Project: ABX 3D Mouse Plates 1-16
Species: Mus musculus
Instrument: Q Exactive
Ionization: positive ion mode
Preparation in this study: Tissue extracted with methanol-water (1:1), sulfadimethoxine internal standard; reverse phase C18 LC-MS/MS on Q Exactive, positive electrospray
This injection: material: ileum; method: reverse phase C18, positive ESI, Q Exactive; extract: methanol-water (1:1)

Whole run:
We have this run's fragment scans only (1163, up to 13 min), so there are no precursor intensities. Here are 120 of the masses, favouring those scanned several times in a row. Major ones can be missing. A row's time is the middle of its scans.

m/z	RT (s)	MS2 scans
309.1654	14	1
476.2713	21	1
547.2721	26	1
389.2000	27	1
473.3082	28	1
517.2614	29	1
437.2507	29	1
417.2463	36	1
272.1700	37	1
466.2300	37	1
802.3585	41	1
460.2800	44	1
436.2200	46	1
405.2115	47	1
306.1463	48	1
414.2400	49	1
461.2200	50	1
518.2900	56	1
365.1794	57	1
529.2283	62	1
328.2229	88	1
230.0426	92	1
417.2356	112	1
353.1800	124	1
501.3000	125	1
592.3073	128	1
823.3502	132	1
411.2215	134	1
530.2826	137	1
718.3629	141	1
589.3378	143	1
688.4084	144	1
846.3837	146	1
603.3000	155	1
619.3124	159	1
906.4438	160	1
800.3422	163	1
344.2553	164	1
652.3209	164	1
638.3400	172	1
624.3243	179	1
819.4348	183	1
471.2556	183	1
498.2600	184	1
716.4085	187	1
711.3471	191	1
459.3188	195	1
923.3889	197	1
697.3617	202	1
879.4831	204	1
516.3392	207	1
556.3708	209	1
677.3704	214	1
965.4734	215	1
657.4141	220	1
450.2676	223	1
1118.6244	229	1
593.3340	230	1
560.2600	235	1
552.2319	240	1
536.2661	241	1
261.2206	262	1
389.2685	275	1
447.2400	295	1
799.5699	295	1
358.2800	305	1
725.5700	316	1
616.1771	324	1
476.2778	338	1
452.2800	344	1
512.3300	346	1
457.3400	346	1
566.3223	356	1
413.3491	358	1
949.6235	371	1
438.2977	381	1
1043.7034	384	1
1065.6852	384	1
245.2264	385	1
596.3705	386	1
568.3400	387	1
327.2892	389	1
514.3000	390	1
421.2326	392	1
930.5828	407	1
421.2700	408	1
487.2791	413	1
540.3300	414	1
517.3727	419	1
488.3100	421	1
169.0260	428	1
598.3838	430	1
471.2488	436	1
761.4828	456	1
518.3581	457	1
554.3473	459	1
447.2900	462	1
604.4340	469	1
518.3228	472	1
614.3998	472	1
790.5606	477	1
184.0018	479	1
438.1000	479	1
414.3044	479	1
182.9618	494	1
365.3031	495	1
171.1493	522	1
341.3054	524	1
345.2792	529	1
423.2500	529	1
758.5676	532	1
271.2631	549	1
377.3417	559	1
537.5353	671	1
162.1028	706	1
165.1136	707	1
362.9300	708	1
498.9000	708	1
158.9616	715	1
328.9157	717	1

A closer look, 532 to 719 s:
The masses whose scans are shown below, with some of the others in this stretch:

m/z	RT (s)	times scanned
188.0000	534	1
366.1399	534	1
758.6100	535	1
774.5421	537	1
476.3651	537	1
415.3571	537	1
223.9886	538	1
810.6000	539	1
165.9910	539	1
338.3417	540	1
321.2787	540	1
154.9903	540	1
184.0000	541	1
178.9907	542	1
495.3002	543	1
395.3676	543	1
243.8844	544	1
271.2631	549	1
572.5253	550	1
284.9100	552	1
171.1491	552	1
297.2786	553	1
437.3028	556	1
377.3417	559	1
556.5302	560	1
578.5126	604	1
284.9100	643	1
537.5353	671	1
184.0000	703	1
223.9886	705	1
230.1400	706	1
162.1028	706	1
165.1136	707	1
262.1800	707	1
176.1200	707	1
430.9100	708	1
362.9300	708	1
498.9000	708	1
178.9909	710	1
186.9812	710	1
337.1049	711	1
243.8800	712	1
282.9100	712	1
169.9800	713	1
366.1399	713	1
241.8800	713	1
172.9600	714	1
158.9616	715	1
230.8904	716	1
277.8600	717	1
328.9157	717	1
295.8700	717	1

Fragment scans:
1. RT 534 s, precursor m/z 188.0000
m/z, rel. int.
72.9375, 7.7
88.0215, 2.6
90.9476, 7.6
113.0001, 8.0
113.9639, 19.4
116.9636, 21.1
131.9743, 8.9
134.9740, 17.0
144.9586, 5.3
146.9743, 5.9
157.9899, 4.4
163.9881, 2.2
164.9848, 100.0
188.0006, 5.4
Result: Likely inorganic or metal-containing ion.

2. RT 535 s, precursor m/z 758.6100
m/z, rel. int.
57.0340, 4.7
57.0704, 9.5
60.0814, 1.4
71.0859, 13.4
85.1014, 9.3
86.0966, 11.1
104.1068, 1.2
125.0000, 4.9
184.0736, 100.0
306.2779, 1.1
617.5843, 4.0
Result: Fragments with one fitting formula: 86.0966 C5H12N+, 85.1014 C6H13+, 71.0859 C5H11+, 57.0704 C4H9+. Formula: undetermined. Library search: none.

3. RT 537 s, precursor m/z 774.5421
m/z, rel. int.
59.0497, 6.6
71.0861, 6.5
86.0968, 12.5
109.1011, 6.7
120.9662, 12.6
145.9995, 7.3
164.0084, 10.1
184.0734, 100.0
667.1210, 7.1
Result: Tentative composition C43H78NNaO7P+. Class: Glycerophospholipids. This ion alone may not settle the call.
Peaks: 59.0497 = C3H7O+; 71.0861 = C5H11+; 86.0968 = C5H12N+; 109.1011 = C8H13+; 145.9995 = C4H5NO3P+; 164.0084 = C2H8NNaO4P+

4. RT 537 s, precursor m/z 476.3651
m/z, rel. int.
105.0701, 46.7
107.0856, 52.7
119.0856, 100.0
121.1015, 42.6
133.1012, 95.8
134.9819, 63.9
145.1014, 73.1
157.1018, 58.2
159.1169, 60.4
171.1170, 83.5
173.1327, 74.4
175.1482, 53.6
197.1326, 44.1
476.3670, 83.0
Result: Fragments with one fitting formula: 173.1327 C13H17+, 171.1170 C13H15+, 159.1169 C12H15+, 157.1018 C12H13+, 145.1014 C11H13+, 133.1012 C10H13+, 121.1015 C9H13+, 119.0856 C9H11+, 107.0856 C8H11+, 105.0701 C8H9+. Ranked ion formulas (unconfirmed): C29H51NO2P+ 0.11. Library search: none.

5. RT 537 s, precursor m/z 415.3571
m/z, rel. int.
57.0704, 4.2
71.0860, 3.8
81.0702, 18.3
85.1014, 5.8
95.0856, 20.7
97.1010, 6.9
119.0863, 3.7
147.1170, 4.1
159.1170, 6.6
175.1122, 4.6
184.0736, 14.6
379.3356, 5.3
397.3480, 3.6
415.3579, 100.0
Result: Precursor loses H2O to 397.3480, 2 H2O to 379.3356. Fragments with one fitting formula: 159.1170 C12H15+, 147.1170 C11H15+, 119.0863 C9H11+, 97.1010 C7H13+, 95.0856 C7H11+, 85.1014 C6H13+, 81.0702 C6H9+, 71.0860 C5H11+, 57.0704 C4H9+. Formula: undetermined. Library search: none.

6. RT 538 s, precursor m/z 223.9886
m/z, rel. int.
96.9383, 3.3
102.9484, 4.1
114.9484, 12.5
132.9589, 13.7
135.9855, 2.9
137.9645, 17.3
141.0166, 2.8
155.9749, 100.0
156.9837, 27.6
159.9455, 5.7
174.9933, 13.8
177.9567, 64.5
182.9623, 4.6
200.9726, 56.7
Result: Likely inorganic or metal-containing ion.

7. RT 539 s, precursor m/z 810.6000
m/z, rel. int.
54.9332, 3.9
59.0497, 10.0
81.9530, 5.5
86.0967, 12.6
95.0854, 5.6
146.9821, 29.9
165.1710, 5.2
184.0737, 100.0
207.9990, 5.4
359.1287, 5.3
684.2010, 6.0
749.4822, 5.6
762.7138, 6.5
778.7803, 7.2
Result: [M+H]+ of PC 38:4, C46H84NO8P. A better scan would help confirm this.
Peaks: 59.0497 = C3H7O+; 86.0967 = C5H12N+; 95.0854 = C7H11+; 184.0737 = C5H15NO4P+

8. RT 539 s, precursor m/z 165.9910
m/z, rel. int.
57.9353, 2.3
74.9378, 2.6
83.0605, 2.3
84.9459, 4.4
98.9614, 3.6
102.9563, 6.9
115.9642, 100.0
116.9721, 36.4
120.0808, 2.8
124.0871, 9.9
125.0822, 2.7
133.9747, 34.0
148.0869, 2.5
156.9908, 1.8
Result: Likely inorganic or metal-containing ion.

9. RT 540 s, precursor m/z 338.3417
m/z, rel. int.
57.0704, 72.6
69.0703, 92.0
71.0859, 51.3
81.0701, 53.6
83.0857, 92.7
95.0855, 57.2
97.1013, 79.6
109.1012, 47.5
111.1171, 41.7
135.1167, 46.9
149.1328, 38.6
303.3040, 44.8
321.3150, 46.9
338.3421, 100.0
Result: Likely formula C22H43NO ([M+H]+, ion C22H44NO+). Class: Fatty Acyls.
Peaks: 57.0704 = C4H9+; 69.0703 = C5H9+; 71.0859 = C5H11+; 81.0701 = C6H9+; 83.0857 = C6H11+; 95.0855 = C7H11+; 97.1013 = C7H13+; 109.1012 = C8H13+; 111.1171 = C8H15+; 135.1167 = C10H15+; 149.1328 = C11H17+; 303.3040 = C22H39+ (loss of H2O + NH3); 321.3150 = C22H41O+ (loss of NH3); 338.3421 = precursor

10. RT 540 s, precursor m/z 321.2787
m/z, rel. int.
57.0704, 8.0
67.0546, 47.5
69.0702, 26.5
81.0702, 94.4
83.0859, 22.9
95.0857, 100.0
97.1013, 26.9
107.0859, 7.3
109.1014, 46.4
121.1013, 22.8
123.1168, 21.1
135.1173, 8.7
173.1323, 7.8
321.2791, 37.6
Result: Tentatively the lipid FA 20:2;O methyl ester (C21H38O3, [M+H-H2O]+).
Peaks: 57.0704 = C4H9+; 67.0546 = C5H7+; 69.0702 = C5H9+; 81.0702 = C6H9+; 83.0859 = C6H11+; 95.0857 = C7H11+; 97.1013 = C7H13+; 107.0859 = C8H11+; 109.1014 = C8H13+; 121.1013 = C9H13+; 123.1168 = C9H15+; 135.1173 = C10H15+; 173.1323 = C13H17+; 321.2791 = precursor

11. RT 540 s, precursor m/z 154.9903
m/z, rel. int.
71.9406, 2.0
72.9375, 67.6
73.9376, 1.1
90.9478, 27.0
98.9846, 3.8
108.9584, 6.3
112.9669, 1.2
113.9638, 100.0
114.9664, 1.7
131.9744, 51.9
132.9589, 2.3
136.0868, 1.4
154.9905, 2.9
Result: Likely inorganic or metal-containing ion.

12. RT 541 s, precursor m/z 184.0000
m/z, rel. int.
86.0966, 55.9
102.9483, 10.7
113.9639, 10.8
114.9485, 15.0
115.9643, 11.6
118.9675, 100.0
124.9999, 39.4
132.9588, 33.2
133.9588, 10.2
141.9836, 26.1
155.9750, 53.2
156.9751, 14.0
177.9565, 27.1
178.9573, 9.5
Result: Likely inorganic or metal-containing ion.

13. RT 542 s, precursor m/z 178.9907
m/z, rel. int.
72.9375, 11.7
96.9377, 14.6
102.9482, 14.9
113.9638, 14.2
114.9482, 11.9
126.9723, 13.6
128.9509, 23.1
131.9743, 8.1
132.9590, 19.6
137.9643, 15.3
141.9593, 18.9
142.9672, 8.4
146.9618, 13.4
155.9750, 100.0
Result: Likely inorganic or metal-containing ion.

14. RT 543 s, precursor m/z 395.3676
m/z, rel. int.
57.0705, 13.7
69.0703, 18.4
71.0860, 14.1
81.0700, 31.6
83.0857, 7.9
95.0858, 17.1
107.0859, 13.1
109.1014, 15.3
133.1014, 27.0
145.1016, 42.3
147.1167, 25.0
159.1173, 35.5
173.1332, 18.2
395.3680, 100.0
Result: Likely formula C29H50O2 ([M+H-2H2O]+, ion C29H47+). Class: Steroids and steroid derivatives.
Peaks: 57.0705 = C4H9+; 69.0703 = C5H9+; 71.0860 = C5H11+; 81.0700 = C6H9+; 83.0857 = C6H11+; 95.0858 = C7H11+; 107.0859 = C8H11+; 109.1014 = C8H13+; 133.1014 = C10H13+; 145.1016 = C11H13+; 147.1167 = C11H15+; 159.1173 = C12H15+; 173.1332 = C13H17+; 395.3680 = precursor

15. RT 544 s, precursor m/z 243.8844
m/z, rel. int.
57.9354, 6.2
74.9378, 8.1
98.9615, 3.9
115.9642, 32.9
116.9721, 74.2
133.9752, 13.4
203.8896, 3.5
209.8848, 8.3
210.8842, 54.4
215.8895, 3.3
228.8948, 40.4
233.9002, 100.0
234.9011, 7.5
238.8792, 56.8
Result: Likely inorganic or metal-containing ion.

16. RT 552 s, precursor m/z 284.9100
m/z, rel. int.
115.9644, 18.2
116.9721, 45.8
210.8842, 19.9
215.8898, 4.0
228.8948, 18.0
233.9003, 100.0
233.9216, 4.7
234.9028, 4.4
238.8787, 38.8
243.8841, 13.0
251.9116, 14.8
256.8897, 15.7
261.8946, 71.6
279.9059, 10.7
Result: Likely inorganic or metal-containing ion.

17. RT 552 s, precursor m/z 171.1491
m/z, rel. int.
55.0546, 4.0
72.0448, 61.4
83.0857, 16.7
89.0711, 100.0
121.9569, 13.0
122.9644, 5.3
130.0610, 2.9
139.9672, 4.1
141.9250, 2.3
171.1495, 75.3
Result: Likely formula C9H18N2O ([M+H]+, ion C9H19N2O+).
Peaks: 55.0546 = C4H7+; 72.0448 = C3H6NO+ (loss of C6H13N); 83.0857 = C6H11+ (loss of C3H8N2O); 89.0711 = C3H9N2O+ (loss of C6H10); 171.1495 = precursor
Structure candidates for C9H18N2O [M+H]+, most likely first: 3-Cyclohexyl-1,1-dimethylurea, CN(C)C(=O)NC1CCCCC1, p=0.28; something else, p=0.72

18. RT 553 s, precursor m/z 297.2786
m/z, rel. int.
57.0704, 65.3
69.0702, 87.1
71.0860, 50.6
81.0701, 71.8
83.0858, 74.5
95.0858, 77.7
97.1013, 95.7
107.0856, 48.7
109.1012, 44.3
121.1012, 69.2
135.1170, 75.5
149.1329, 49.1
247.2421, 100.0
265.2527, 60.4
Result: Tentatively the lipid FA 18:1 methyl ester (C19H36O2, [M+H]+).
Peaks: 57.0704 = C4H9+; 69.0702 = C5H9+; 71.0860 = C5H11+; 81.0701 = C6H9+; 83.0858 = C6H11+; 95.0858 = C7H11+; 97.1013 = C7H13+; 107.0856 = C8H11+; 109.1012 = C8H13+; 121.1012 = C9H13+; 135.1170 = C10H15+; 149.1329 = C11H17+; 247.2421 = C18H31+; 265.2527 = C18H33O+ (loss of CH4O)

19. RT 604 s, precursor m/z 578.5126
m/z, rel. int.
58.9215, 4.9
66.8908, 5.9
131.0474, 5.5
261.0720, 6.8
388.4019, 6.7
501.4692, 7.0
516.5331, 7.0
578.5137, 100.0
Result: The ion is C34H69NNaO4+. This ion alone may not settle the call.

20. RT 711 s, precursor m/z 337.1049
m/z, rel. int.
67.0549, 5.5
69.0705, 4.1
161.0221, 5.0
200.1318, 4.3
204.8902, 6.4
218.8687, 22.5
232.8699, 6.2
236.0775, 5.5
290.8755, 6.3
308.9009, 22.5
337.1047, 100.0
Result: Fragments with one fitting formula: 69.0705 C5H9+, 67.0549 C5H7+. Formula: undetermined. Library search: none.

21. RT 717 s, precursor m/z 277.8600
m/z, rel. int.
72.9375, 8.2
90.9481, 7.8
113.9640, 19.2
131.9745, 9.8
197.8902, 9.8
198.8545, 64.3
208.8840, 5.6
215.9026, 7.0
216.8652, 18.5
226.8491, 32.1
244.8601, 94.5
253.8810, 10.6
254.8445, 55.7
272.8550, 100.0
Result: Likely inorganic or metal-containing ion.

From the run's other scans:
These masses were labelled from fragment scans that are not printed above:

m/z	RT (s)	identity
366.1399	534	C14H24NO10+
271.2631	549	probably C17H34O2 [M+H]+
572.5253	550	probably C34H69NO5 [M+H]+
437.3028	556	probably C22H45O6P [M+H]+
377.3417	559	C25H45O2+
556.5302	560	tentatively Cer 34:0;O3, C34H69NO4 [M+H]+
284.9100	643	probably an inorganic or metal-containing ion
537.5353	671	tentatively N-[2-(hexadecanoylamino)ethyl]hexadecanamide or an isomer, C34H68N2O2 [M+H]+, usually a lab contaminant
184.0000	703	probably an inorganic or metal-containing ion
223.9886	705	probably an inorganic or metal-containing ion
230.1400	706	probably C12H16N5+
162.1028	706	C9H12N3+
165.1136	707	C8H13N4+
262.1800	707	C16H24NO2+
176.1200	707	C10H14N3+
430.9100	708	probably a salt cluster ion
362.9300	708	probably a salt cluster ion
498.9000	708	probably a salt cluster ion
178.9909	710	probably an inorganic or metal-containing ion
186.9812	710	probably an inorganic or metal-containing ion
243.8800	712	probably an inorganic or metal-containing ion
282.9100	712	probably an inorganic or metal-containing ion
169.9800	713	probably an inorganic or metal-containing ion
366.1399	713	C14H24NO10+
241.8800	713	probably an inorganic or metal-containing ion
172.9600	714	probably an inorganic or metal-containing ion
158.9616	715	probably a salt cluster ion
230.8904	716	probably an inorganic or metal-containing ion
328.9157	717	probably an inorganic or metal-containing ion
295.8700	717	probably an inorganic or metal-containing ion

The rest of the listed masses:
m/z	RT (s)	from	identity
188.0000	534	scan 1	probably an inorganic or metal-containing ion
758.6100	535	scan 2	unknown
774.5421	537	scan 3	tentatively C43H78NNaO7P+
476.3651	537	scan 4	unknown
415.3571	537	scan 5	unknown
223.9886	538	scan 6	probably an inorganic or metal-containing ion
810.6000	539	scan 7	likely PC 38:4, C46H84NO8P [M+H]+
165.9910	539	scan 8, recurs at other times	probably an inorganic or metal-containing ion (perhaps background, or a peak's tail)
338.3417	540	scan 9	probably C22H43NO [M+H]+
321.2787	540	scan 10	tentatively FA 20:2;O methyl ester, C21H38O3 [M+H-H2O]+
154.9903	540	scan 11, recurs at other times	probably an inorganic or metal-containing ion (perhaps background, or a peak's tail)
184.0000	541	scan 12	probably an inorganic or metal-containing ion
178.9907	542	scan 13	probably an inorganic or metal-containing ion
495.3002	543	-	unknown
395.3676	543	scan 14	probably C29H50O2 [M+H-2H2O]+
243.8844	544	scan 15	probably an inorganic or metal-containing ion
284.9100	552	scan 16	probably an inorganic or metal-containing ion
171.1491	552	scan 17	probably C9H18N2O [M+H]+
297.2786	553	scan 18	tentatively FA 18:1 methyl ester, C19H36O2 [M+H]+
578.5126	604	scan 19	probably C34H69NNaO4+
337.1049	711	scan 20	unknown
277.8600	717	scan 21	probably an inorganic or metal-containing ion